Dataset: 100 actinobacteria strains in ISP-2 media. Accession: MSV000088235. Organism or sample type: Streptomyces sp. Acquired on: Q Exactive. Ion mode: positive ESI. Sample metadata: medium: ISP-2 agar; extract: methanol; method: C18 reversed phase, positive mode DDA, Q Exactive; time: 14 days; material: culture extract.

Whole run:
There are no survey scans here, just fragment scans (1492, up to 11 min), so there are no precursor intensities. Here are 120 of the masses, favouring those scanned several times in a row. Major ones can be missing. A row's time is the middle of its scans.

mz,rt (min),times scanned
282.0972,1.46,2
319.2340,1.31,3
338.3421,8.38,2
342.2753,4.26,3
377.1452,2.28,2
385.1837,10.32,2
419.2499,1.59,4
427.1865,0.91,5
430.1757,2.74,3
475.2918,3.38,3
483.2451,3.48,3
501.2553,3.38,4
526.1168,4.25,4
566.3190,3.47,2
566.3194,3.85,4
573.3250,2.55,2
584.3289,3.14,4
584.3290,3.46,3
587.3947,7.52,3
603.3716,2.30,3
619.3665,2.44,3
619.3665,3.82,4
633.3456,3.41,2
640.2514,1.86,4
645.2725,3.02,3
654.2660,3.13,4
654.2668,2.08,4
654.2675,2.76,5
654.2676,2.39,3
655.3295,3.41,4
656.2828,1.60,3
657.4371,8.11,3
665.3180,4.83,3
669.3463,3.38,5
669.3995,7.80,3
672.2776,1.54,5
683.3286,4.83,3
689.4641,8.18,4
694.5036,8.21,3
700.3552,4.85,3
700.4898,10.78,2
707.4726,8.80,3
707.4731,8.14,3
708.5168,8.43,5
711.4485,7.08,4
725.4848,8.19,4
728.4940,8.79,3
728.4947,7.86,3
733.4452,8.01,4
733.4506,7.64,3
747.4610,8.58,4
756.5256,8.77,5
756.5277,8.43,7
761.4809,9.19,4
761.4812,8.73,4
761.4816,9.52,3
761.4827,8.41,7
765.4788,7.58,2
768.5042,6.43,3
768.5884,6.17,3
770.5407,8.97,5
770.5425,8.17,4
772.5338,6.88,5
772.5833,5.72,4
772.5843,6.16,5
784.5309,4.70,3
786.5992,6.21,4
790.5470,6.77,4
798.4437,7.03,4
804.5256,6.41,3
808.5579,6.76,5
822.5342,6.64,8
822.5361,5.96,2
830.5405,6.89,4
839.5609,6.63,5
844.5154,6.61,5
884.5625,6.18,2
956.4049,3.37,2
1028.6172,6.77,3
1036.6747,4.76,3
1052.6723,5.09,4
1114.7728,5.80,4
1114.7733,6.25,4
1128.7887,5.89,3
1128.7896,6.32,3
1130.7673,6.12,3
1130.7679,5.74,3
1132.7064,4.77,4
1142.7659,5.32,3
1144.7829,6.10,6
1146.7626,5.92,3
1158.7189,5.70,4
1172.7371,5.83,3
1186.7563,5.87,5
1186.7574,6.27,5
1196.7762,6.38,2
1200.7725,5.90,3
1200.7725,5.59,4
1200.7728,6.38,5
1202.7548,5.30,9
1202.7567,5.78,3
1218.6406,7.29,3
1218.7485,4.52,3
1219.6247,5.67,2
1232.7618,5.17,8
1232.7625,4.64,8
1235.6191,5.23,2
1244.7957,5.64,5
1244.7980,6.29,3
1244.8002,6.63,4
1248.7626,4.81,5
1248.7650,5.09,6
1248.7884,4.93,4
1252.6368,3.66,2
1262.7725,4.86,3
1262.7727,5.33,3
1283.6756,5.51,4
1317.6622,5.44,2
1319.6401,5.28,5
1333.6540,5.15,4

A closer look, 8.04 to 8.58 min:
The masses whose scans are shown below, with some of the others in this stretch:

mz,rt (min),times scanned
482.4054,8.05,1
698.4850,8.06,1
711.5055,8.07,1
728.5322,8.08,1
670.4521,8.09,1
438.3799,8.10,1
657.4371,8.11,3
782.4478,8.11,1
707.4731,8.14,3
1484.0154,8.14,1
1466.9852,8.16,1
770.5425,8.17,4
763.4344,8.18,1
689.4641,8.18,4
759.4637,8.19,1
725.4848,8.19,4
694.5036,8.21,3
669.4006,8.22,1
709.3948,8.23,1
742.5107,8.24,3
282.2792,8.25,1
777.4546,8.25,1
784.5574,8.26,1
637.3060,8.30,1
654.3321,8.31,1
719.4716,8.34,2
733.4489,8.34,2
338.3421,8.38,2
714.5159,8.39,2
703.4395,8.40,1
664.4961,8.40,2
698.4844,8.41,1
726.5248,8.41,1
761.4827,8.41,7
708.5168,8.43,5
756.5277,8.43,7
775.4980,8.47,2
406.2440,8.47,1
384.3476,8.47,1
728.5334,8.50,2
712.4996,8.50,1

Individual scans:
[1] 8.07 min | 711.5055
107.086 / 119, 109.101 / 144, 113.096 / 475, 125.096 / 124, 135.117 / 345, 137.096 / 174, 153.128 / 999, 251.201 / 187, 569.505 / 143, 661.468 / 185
Formula candidates: C40H71O10+ 0.65; C41H67N4O6+ 0.13. Top candidate: [M+H]+ of C40H70O10. Under C40H71O10+: assigned product ions: 661.468 C39H65O8+, 251.201 C16H27O2+, 153.128 C10H17O+, 137.096 C9H13O+, 135.117 C10H15+, 125.096 C8H13O+, 113.096 C7H13O+, 109.101 C8H13+, 107.086 C8H11+. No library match.

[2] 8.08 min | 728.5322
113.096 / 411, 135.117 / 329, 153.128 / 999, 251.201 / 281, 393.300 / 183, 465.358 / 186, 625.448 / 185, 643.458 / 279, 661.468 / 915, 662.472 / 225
Fragments with one fitting formula: 153.128 C10H17O+, 135.117 C10H15+, 113.096 C7H13O+. Formula candidates: C40H74NO10+ 0.44. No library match.

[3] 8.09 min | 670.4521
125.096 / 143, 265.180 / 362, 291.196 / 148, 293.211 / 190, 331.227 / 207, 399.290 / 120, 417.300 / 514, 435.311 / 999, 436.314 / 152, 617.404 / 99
C36H64NO10+; most likely C36H60O10 as [M+NH4]+. No structure assigned. Estimated probability 0.98.
Peak formulas, by exact mass: 617.404 = C36H57O8+ (2 H2O + NH3 lost); 435.311 = C26H43O5+; 417.300 = C26H41O4+; 331.227 = C21H31O3+; 293.211 = C18H29O3+; 291.196 = C18H27O3+; 265.180 = C16H25O3+; 125.096 = C8H13O+

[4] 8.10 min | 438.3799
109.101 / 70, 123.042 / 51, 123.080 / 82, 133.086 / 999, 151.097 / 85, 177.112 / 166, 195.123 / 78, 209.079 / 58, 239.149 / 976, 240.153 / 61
C23H52NO6+; most likely C23H48O6 as [M+NH4]+. No structure assigned. Estimated probability 0.90.
Ranked candidates for C23H48O6 [M+NH4]+: 13% 2-[2-[2-[2-(2-tridecoxyethoxy)ethoxy]ethoxy]ethoxy]ethanol, CCCCCCCCCCCCCOCCOCCOCCOCCOCCO; 12% CCCCCCCCCCCC(C)OCCOCCOCCOCCOCCO (in silico); 75% something else
Peak formulas, by exact mass: 239.149 = C10H23O6+; 195.123 = C8H19O5+; 151.097 = C6H15O4+; 123.080 = C8H11O+; 109.101 = C8H13+

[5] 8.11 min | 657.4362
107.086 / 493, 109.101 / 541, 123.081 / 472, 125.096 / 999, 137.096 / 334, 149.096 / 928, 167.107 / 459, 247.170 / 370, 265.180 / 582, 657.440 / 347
The ion is C39H61O8+. Estimated probability 0.90.
Peak formulas, by exact mass: 657.440 = C39H61O8+ precursor; 265.180 = C16H25O3+; 247.170 = C16H23O2+; 167.107 = C10H15O2+; 149.096 = C10H13O+; 137.096 = C9H13O+; 125.096 = C8H13O+; 123.081 = C8H11O+; 109.101 = C8H13+; 107.086 = C8H11+

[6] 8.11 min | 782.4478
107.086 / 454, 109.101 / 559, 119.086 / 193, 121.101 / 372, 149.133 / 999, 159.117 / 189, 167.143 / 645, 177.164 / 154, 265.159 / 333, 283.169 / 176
Fragments with one fitting formula: 167.143 C11H19O+, 159.117 C12H15+, 149.133 C11H17+, 121.101 C9H13+, 119.086 C9H11+, 109.101 C8H13+, 107.086 C8H11+. No confident formula. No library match.

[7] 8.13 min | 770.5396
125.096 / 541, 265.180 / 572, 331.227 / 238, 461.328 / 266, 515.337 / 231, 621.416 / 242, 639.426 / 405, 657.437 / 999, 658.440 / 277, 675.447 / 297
C42H76NO11+; most likely C42H72O11 as [M+NH4]+. No structure assigned. Estimated probability 0.76.
Peak formulas, by exact mass: 675.447 = C39H63O9+; 657.437 = C39H61O8+; 639.426 = C39H59O7+; 331.227 = C21H31O3+; 265.180 = C16H25O3+; 125.096 = C8H13O+

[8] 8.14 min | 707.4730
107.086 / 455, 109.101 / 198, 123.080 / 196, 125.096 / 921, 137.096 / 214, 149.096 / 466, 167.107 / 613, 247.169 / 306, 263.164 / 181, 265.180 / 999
The ion is C40H67O10+. Estimated probability 1.00.
Ranked candidates: 20% Nigericin, COC1CC(CC2CCC(C)C(C(C)C(=O)O)O2)OC2(OC(C)(C3CCC(C)(C4OC(C5OC(O)(CO)C(C)CC5C)CC4C)O3)CC2C)C1C as [M+H-H2O]+; 8% COC1CC(CC2CCC(C)C(C(C)C(=O)O)O2)OC2(OC(C)(C3CCC(C)(C4OC(C5OC(C=O)C(C)CC5C)CC4C)O3)CC2C)C1C as [M+H]+; 6% Abierixin, COC1CC(CC(O)CCC(C)C=C(C)C(=O)O)OC2(OC(C)(C3CCC(C)(C4OC(C5OC(O)(CO)C(C)CC5C)CC4C)O3)CC2C)C1C as [M+H-H2O]+; 66% something else
Peak formulas, by exact mass: 265.180 = C16H25O3+; 263.164 = C16H23O3+; 247.169 = C16H23O2+; 167.107 = C10H15O2+; 149.096 = C10H13O+; 137.096 = C9H13O+; 125.096 = C8H13O+; 123.080 = C8H11O+; 109.101 = C8H13+; 107.086 = C8H11+

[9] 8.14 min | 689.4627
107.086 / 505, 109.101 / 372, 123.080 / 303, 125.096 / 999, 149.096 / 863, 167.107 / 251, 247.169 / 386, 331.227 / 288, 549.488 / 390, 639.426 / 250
Best ion formula, uncertain: C40H65O9+. Estimated probability 0.88.
Ranked candidates: 20% Nigericin, COC1CC(CC2CCC(C)C(C(C)C(=O)O)O2)OC2(OC(C)(C3CCC(C)(C4OC(C5OC(O)(CO)C(C)CC5C)CC4C)O3)CC2C)C1C as [M+H-2H2O]+; 7% COC1CC(CC2CCC(C)C(C(C)C(=O)O)O2)OC2(OC(C)(C3CCC(C)(C4OC(C5OC(C=O)C(C)CC5C)CC4C)O3)CC2C)C1C as [M+H-H2O]+; 6% Abierixin, COC1CC(CC(O)CCC(C)C=C(C)C(=O)O)OC2(OC(C)(C3CCC(C)(C4OC(C5OC(O)(CO)C(C)CC5C)CC4C)O3)CC2C)C1C as [M+H-2H2O]+; 67% something else
Peak formulas, by exact mass: 639.426 = C39H59O7+; 331.227 = C21H31O3+; 247.169 = C16H23O2+; 167.107 = C10H15O2+; 149.096 = C10H13O+; 125.096 = C8H13O+; 123.080 = C8H11O+; 109.101 = C8H13+; 107.086 = C8H11+

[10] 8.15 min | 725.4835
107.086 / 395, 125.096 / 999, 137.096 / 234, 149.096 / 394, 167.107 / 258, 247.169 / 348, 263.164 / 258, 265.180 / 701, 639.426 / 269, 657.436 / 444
Tentatively Nigericin, COC1CC(CC2CCC(C)C(C(C)C(=O)O)O2)OC2(OC(C)(C3CCC(C)(C4OC(C5OC(O)(CO)C(C)CC5C)CC4C)O3)CC2C)C1C or a related isomer (C40H68O11, [M+H]+). Estimated probability 0.69.
Ranked candidates for C40H68O11 [M+H]+: 19% Nigericin, COC1CC(CC2CCC(C)C(C(C)C(=O)O)O2)OC2(OC(C)(C3CCC(C)(C4OC(C5OC(O)(CO)C(C)CC5C)CC4C)O3)CC2C)C1C; 13% Abierixin, COC1CC(CC(O)CCC(C)C=C(C)C(=O)O)OC2(OC(C)(C3CCC(C)(C4OC(C5OC(O)(CO)C(C)CC5C)CC4C)O3)CC2C)C1C; 4% CC1CC(C)C(O)(CO)OC1C1CC(C)C(C2(C)CCC(C3(C)CC(C)C4(OC(CC5CCC(C)C(C(C)C(=O)O)O5)CC(CO)C4C)O3)O2)O1; 64% something else
Peak formulas, by exact mass: 657.436 = C39H61O8+; 639.426 = C39H59O7+; 265.180 = C16H25O3+; 263.164 = C16H23O3+; 247.169 = C16H23O2+; 167.107 = C10H15O2+; 149.096 = C10H13O+; 137.096 = C9H13O+; 125.096 = C8H13O+; 107.086 = C8H11+

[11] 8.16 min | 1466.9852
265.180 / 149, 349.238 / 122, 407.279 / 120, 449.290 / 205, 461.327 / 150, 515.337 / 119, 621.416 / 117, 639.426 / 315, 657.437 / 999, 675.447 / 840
The ion is C80H140NO22+. This ion alone may not settle the call. Some main peaks are unassigned, so the spectrum may be mixed.

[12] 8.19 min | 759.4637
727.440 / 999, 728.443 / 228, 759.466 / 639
Best ion formula, uncertain: C41H68NaO11+. This ion alone may not settle the call. Estimated probability 0.64.
Peak formulas, by exact mass: 759.466 = C41H68NaO11+ precursor; 727.440 = C40H64NaO10+ (CH4O lost)

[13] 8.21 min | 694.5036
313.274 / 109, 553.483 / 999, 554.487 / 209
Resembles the [M+H]+ spectrum of PE 30:0 (m/z 664.4912); the precursor differs by +CH2O. Formula C36H72NO9P, [M+H]+. The scaffold is a hypothesis.
Peak formulas, by exact mass: 553.483 = C34H65O5+

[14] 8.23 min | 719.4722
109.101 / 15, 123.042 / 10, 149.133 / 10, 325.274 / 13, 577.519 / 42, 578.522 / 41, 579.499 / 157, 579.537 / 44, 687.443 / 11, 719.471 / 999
Fragments with one fitting formula: 149.133 C11H17+, 109.101 C8H13+. No confident formula. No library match.

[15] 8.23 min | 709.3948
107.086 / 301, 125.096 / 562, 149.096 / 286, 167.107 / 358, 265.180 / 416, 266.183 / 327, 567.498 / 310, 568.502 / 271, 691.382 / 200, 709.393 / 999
C39H58NaO10+; most likely C39H58O10 as [M+Na]+. No structure assigned. This scan alone may not settle the call. Estimated probability 0.82.
Peak formulas, by exact mass: 709.393 = C39H58NaO10+ precursor; 691.382 = C39H56NaO9+ (H2O lost); 265.180 = C16H25O3+; 167.107 = C10H15O2+; 149.096 = C10H13O+; 125.096 = C8H13O+; 107.086 = C8H11+

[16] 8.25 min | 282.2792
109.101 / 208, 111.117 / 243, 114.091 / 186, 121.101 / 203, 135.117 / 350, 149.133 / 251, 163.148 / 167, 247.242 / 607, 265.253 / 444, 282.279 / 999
Tentatively the lipid FA 18:1 amide (C18H35NO, [M+H]+). Estimated probability 0.53.
Peak formulas, by exact mass: 282.279 = C18H36NO+ precursor; 265.253 = C18H33O+ (NH3 lost); 247.242 = C18H31+ (H2O + NH3 lost); 149.133 = C11H17+; 135.117 = C10H15+; 121.101 = C9H13+; 114.091 = C6H12NO+; 111.117 = C8H15+; 109.101 = C8H13+

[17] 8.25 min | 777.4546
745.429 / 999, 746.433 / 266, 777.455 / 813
Tentatively COCC1(O)OC(C2CC(C)C(C3(C)CCC(C4(C)CC(C)C5(OC(CC6CCC(C)C(C(C)C(=O)O)O6)CC(OC)C5C)O4)O3)O2)C(C)CC1C or a related isomer (C41H70O11, [M+K]+). This ion alone may not settle the call. Estimated probability 0.50.
Peak formulas, by exact mass: 777.455 = C41H70KO11+ precursor; 745.429 = C40H66KO10+ (CH4O lost)

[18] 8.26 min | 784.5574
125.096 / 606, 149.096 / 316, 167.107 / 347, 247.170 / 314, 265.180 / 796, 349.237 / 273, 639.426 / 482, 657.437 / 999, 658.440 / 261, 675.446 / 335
Fragments with one fitting formula: 167.107 C10H15O2+, 149.096 C10H13O+, 125.096 C8H13O+. No confident formula. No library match.

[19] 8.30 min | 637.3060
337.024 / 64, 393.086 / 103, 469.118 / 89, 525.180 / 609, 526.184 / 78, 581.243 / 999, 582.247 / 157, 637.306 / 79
Best ion formula, uncertain: C33H51O8P2+. Estimated probability 0.58.
Ranked candidates for C33H50O8P2 [M+H]+: 47% CC(C)(C)c1ccc(OP2(=O)OCC3(CO2)COP(=O)(Oc2ccc(C(C)(C)C)cc2C(C)(C)C)OC3)c(C(C)(C)C)c1; 53% something else
Peak formulas, by exact mass: 637.306 = C33H51O8P2+ precursor; 581.243 = C29H43O8P2+ (C4H8 lost); 525.180 = C25H35O8P2+; 469.118 = C21H27O8P2+; 393.086 = C15H23O8P2+; 337.024 = C11H15O8P2+

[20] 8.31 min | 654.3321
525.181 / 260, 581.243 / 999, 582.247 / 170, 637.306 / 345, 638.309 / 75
Best ion formula, uncertain: C33H54NO8P2+. This spectrum alone may not be enough to confirm it. Estimated probability 0.68.
Ranked candidates for C33H50O8P2 [M+NH4]+: 34% CC(C)(C)c1ccc(OP2(=O)OCC3(CO2)COP(=O)(Oc2ccc(C(C)(C)C)cc2C(C)(C)C)OC3)c(C(C)(C)C)c1; 66% something else
Peak formulas, by exact mass: 637.306 = C33H51O8P2+ (NH3 lost); 581.243 = C29H43O8P2+ (C4H11N lost); 525.181 = C25H35O8P2+

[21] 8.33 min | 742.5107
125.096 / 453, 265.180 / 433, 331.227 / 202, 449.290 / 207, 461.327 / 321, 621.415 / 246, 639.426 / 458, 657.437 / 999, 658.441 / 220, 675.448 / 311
[M+NH4]+ of C40H68O11; best candidate, uncertain: Nigericin, COC1CC(CC2CCC(C)C(C(C)C(=O)O)O2)OC2(OC(C)(C3CCC(C)(C4OC(C5OC(O)(CO)C(C)CC5C)CC4C)O3)CC2C)C1C. Estimated probability 0.53.
Ranked candidates for C40H68O11 [M+NH4]+: 53% Nigericin, COC1CC(CC2CCC(C)C(C(C)C(=O)O)O2)OC2(OC(C)(C3CCC(C)(C4OC(C5OC(O)(CO)C(C)CC5C)CC4C)O3)CC2C)C1C; 14% Abierixin, COC1CC(CC(O)CCC(C)C=C(C)C(=O)O)OC2(OC(C)(C3CCC(C)(C4OC(C5OC(O)(CO)C(C)CC5C)CC4C)O3)CC2C)C1C; 33% something else
Peak formulas, by exact mass: 675.448 = C39H63O9+; 657.437 = C39H61O8+; 639.426 = C39H59O7+; 461.327 = C28H45O5+; 449.290 = C26H41O6+; 331.227 = C21H31O3+; 265.180 = C16H25O3+; 125.096 = C8H13O+

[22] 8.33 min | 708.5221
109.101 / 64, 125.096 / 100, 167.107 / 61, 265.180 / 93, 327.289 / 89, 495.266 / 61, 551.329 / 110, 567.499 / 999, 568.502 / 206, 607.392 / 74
Fragments with one fitting formula: 167.107 C10H15O2+, 125.096 C8H13O+, 109.101 C8H13+. No confident formula. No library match.

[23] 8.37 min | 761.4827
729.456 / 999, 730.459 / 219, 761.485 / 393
C41H70NaO11+; most likely C41H70O11 as [M+Na]+. No structure assigned. Estimated probability 0.99.
Ranked candidates for C41H70O11 [M+Na]+: 6% COC1CC(CC2CCC(C)C(C(C)C(=O)O)O2)OC2(OC(C)(C3CCC(C)(C4OC(C5OC(CO)(OC)C(C)CC5C)CC4C)O3)CC2C)C1C; 4% COC1CC(CC(O)CCC(C)C=C(C)C(=O)O)OC2(OC(C)(C3CCC(C)(C4OC(C5OC(OC)(OC)C(C)CC5C)CC4C)O3)CC2C)C1C; 3% COC(=O)C(C)C1OC(CC2CC(OC)C(C)C3(O2)OC(C)(C2CCC(C)(C4OC(C5OC(O)(CO)C(C)CC5C)CC4C)O2)CC3C)CCC1C (in silico); 87% something else
Peak formulas, by exact mass: 761.485 = C41H70NaO11+ precursor; 729.456 = C40H66NaO10+ (CH4O lost)

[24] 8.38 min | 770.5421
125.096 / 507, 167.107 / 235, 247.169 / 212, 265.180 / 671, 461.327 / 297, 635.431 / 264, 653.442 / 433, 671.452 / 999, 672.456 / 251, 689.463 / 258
Fragments with one fitting formula: 167.107 C10H15O2+, 125.096 C8H13O+. No confident formula. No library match.

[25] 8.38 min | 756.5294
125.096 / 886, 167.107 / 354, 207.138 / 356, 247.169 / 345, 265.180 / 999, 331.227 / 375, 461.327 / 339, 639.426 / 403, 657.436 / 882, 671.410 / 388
Comes out with scan 23, and together they fit one molecule, C41H70O11, as [M+Na]+ there and [M+NH4]+ here. Tentatively COCC1(O)OC(C2CC(C)C(C3(C)CCC(C4(C)CC(C)C5(OC(CC6CCC(C)C(C(C)C(=O)O)O6)CC(OC)C5C)O4)O3)O2)C(C)CC1C or a related isomer (C41H70O11, [M+NH4]+). Estimated probability 0.51.
Peak formulas, by exact mass: 657.436 = C39H61O8+; 639.426 = C39H59O7+; 461.327 = C28H45O5+; 331.227 = C21H31O3+; 265.180 = C16H25O3+; 247.169 = C16H23O2+; 207.138 = C13H19O2+; 167.107 = C10H15O2+; 125.096 = C8H13O+

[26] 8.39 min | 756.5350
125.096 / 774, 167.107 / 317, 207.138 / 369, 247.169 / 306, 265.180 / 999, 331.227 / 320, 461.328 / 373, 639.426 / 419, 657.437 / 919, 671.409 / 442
Comes out with scan 23, and together they fit one molecule, C41H70O11, as [M+Na]+ there and [M+NH4]+ here. Without that clue: Fragments with one fitting formula: 167.107 C10H15O2+, 125.096 C8H13O+. No confident formula. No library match.

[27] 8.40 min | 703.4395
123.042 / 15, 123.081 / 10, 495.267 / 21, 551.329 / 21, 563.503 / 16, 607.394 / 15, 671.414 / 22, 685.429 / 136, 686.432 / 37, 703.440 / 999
C38H64NaO10+; most likely C38H64O10 as [M+Na]+. No structure assigned. This ion alone may not settle the call. Estimated probability 0.91.
Peak formulas, by exact mass: 703.440 = C38H64NaO10+ precursor; 685.429 = C38H62NaO9+ (H2O lost); 671.414 = C37H60NaO9+ (CH4O lost); 123.081 = C8H11O+; 123.042 = C5H8NaO2+

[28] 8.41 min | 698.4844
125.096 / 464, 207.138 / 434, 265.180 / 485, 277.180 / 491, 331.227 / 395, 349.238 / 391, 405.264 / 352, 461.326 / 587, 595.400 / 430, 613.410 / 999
Comes out with scan 27, and together they fit one molecule, C38H64O10, as [M+Na]+ there and [M+NH4]+ here. That would make the ion C38H68NO10+.
Peak formulas, by exact mass: 613.410 = C37H57O7+; 595.400 = C37H55O6+; 461.326 = C28H45O5+; 405.264 = C24H37O5+; 349.238 = C21H33O4+; 331.227 = C21H31O3+; 277.180 = C17H25O3+; 265.180 = C16H25O3+; 207.138 = C13H19O2+; 125.096 = C8H13O+

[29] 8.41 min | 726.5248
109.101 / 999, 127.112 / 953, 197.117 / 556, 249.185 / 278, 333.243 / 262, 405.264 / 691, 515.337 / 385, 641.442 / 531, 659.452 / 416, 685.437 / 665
Fragments with one fitting formula: 127.112 C8H15O+, 109.101 C8H13+. No confident formula. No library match.

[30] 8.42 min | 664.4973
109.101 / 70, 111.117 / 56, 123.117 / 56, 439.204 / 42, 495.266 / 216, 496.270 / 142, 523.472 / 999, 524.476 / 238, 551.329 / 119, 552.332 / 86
Fragments with one fitting formula: 123.117 C9H15+, 111.117 C8H15+, 109.101 C8H13+. No confident formula. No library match.

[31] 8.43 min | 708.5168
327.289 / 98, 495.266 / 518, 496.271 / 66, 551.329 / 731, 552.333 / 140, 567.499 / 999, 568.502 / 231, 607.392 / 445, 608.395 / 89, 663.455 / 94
The ion is C37H75NO9P+. This scan alone may not settle the call.

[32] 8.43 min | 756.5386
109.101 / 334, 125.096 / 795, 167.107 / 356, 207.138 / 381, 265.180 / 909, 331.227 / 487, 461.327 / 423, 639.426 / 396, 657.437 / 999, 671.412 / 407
Elutes with scan 23, and together they fit one molecule, C41H70O11, as [M+Na]+ there and [M+NH4]+ here. From this scan alone: Fragments with one fitting formula: 167.107 C10H15O2+, 125.096 C8H13O+, 109.101 C8H13+. Formula candidates: C43H75NNaO8+ 0.15. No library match.

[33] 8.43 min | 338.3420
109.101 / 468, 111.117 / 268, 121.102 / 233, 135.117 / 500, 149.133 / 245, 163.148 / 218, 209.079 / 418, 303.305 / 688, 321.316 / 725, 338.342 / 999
[M+H]+ of C22H43NO. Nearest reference: FA 22:1 amide; the fit is partial.
Peak formulas, by exact mass: 338.342 = C22H44NO+ precursor; 321.316 = C22H41O+ (NH3 lost); 303.305 = C22H39+ (H2O + NH3 lost); 163.148 = C12H19+; 149.133 = C11H17+; 135.117 = C10H15+; 121.102 = C9H13+; 111.117 = C8H15+; 109.101 = C8H13+

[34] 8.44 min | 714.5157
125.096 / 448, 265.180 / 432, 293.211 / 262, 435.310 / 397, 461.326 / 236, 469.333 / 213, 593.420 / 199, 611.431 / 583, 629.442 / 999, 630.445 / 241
C39H72NO10+; most likely C39H68O10 as [M+NH4]+. No structure assigned. Estimated probability 0.95.
Peak formulas, by exact mass: 629.442 = C38H61O7+; 611.431 = C38H59O6+; 435.310 = C26H43O5+; 293.211 = C18H29O3+; 265.180 = C16H25O3+; 125.096 = C8H13O+

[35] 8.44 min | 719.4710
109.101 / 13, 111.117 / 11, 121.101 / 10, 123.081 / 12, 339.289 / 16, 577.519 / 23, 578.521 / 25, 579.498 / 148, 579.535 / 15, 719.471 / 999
Elutes with scan 34, and the two masses fit one molecule, C39H68O10, as [M+NH4]+ there and [M+Na]+ here. That would make the ion C39H68NaO10+.
Peak formulas, by exact mass: 719.471 = C39H68NaO10+ precursor; 339.289 = C21H39O3+; 123.081 = C8H11O+; 121.101 = C9H13+; 111.117 = C8H15+; 109.101 = C8H13+

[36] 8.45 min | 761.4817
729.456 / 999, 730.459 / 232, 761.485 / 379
Comes out with scan 25, and the two masses fit one molecule, C41H70O11, as [M+NH4]+ there and [M+Na]+ here. So this ion is probably C41H70NaO11+.
Peak formulas, by exact mass: 761.485 = C41H70NaO11+ precursor; 729.456 = C40H66NaO10+ (CH4O lost)

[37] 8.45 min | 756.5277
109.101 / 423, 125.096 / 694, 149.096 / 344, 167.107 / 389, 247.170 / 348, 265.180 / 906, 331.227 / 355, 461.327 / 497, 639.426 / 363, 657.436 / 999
Appears at about the same time as scan 23, and together they fit one molecule, C41H70O11, as [M+Na]+ there and [M+NH4]+ here. Tentatively COCC1(O)OC(C2CC(C)C(C3(C)CCC(C4(C)CC(C)C5(OC(CC6CCC(C)C(C(C)C(=O)O)O6)CC(OC)C5C)O4)O3)O2)C(C)CC1C or a related isomer (C41H70O11, [M+NH4]+). Estimated probability 0.51.
Peak formulas, by exact mass: 657.436 = C39H61O8+; 639.426 = C39H59O7+; 461.327 = C28H45O5+; 331.227 = C21H31O3+; 265.180 = C16H25O3+; 247.170 = C16H23O2+; 167.107 = C10H15O2+; 149.096 = C10H13O+; 125.096 = C8H13O+; 109.101 = C8H13+

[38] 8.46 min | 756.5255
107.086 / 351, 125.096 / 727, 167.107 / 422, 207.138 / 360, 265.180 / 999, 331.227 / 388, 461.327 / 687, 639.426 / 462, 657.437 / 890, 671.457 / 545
Appears at about the same time as scan 23, and together they fit one molecule, C41H70O11, as [M+Na]+ there and [M+NH4]+ here. Tentatively COCC1(O)OC(C2CC(C)C(C3(C)CCC(C4(C)CC(C)C5(OC(CC6CCC(C)C(C(C)C(=O)O)O6)CC(OC)C5C)O4)O3)O2)C(C)CC1C or a related isomer (C41H70O11, [M+NH4]+). Estimated probability 0.52.
Peak formulas, by exact mass: 657.437 = C39H61O8+; 639.426 = C39H59O7+; 461.327 = C28H45O5+; 331.227 = C21H31O3+; 265.180 = C16H25O3+; 207.138 = C13H19O2+; 167.107 = C10H15O2+; 125.096 = C8H13O+; 107.086 = C8H11+

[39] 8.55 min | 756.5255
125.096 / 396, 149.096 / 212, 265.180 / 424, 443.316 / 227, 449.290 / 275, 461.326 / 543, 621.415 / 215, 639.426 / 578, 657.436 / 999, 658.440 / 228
Comes out with scan 23, and together they fit one molecule, C41H70O11, as [M+Na]+ there and [M+NH4]+ here. Tentatively COCC1(O)OC(C2CC(C)C(C3(C)CCC(C4(C)CC(C)C5(OC(CC6CCC(C)C(C(C)C(=O)O)O6)CC(OC)C5C)O4)O3)O2)C(C)CC1C or a related isomer (C41H70O11, [M+NH4]+). Estimated probability 0.51.
Peak formulas, by exact mass: 657.436 = C39H61O8+; 639.426 = C39H59O7+; 461.326 = C28H45O5+; 449.290 = C26H41O6+; 265.180 = C16H25O3+; 149.096 = C10H13O+; 125.096 = C8H13O+

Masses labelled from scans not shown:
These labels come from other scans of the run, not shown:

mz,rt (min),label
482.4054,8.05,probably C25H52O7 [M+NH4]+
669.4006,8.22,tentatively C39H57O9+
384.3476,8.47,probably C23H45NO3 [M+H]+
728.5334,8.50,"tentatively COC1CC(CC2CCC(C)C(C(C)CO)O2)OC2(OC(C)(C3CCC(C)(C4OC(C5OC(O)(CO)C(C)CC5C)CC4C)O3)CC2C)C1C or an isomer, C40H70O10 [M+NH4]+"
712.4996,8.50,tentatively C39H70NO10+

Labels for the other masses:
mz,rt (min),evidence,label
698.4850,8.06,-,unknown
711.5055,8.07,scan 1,unknown
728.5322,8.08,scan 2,unknown
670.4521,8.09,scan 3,probably C36H60O10 [M+NH4]+
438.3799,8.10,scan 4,probably C23H48O6 [M+NH4]+
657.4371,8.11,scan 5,C39H61O8+
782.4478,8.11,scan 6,unknown
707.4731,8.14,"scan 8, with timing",probably [M+H-H2O]+ of the molecule that gives 725.4848 (tentatively Nigericin or an isomer)
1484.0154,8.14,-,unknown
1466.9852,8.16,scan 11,probably C80H140NO22+ (the spectrum may be mixed)
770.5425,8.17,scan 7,probably C42H72O11 [M+NH4]+
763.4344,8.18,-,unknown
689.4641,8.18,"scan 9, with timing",probably [M+H-2H2O]+ of the molecule that gives 725.4848 (tentatively Nigericin or an isomer)
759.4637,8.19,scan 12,tentatively C41H68NaO11+
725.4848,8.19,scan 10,"tentatively Nigericin or an isomer, C40H68O11 [M+H]+"
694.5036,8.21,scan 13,probably C36H72NO9P [M+H]+
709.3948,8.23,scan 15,probably C39H58O10 [M+Na]+
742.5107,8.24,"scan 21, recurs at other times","tentatively Nigericin, C40H68O11 [M+NH4]+ (perhaps background, or a peak's tail)"
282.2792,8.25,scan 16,"tentatively FA 18:1 amide, C18H35NO [M+H]+, usually a lab contaminant"
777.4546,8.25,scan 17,"tentatively COCC1(O)OC(C2CC(C)C(C3(C)CCC(C4(C)CC(C)C5(OC(CC6CCC(C)C(C(C)C(=O)O)O6)CC(OC)C5C)O4)O3)O2)C(C)CC1C or an isomer, C41H70O11 [M+K]+"
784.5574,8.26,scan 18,unknown
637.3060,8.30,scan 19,tentatively C33H51O8P2+
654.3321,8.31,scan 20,tentatively C33H54NO8P2+
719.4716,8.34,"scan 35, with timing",probably [M+Na]+ of the molecule that gives 714.5159 (C39H68O10)
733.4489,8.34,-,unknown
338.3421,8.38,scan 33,"tentatively FA 22:1 amide or an isomer, C22H43NO [M+H]+, usually a lab contaminant"
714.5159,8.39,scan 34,probably C39H68O10 [M+NH4]+
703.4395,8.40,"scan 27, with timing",probably [M+Na]+ of the molecule that gives 698.4844 (C38H64O10)
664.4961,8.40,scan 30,unknown
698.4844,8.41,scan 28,probably C38H64O10 [M+NH4]+
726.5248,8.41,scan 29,unknown
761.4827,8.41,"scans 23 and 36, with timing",probably [M+Na]+ of the molecule that gives 756.5277 (C41H70O11)
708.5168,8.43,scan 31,probably C37H75NO9P+
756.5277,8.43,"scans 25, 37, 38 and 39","tentatively COCC1(O)OC(C2CC(C)C(C3(C)CCC(C4(C)CC(C)C5(OC(CC6CCC(C)C(C(C)C(=O)O)O6)CC(OC)C5C)O4)O3)O2)C(C)CC1C or an isomer, C41H70O11 [M+NH4]+"
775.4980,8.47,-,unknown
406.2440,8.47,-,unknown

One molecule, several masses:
- At 8.19 min, 3 masses probably come from one molecule, tentatively Nigericin or an isomer (C40H68O11): 725.4848 [M+H]+, 707.4731 [M+H-H2O]+ and 689.4641 [M+H-2H2O]+.
- At 8.39 min, 2 masses probably come from one molecule, C39H68O10: 714.5159 [M+NH4]+ and 719.4716 [M+Na]+.
- At 8.41 min, 2 masses probably come from one molecule, C38H64O10: 698.4844 [M+NH4]+ and 703.4395 [M+Na]+.
- At 8.43 min, 2 masses probably come from one molecule, tentatively COCC1(O)OC(C2CC(C)C(C3(C)CCC(C4(C)CC(C)C5(OC(CC6CCC(C)C(C(C)C(=O)O)O6)CC(OC)C5C)O4)O3)O2)C(C)CC1C or an isomer (C41H70O11): 756.5277 [M+NH4]+ and 761.4827 [M+Na]+.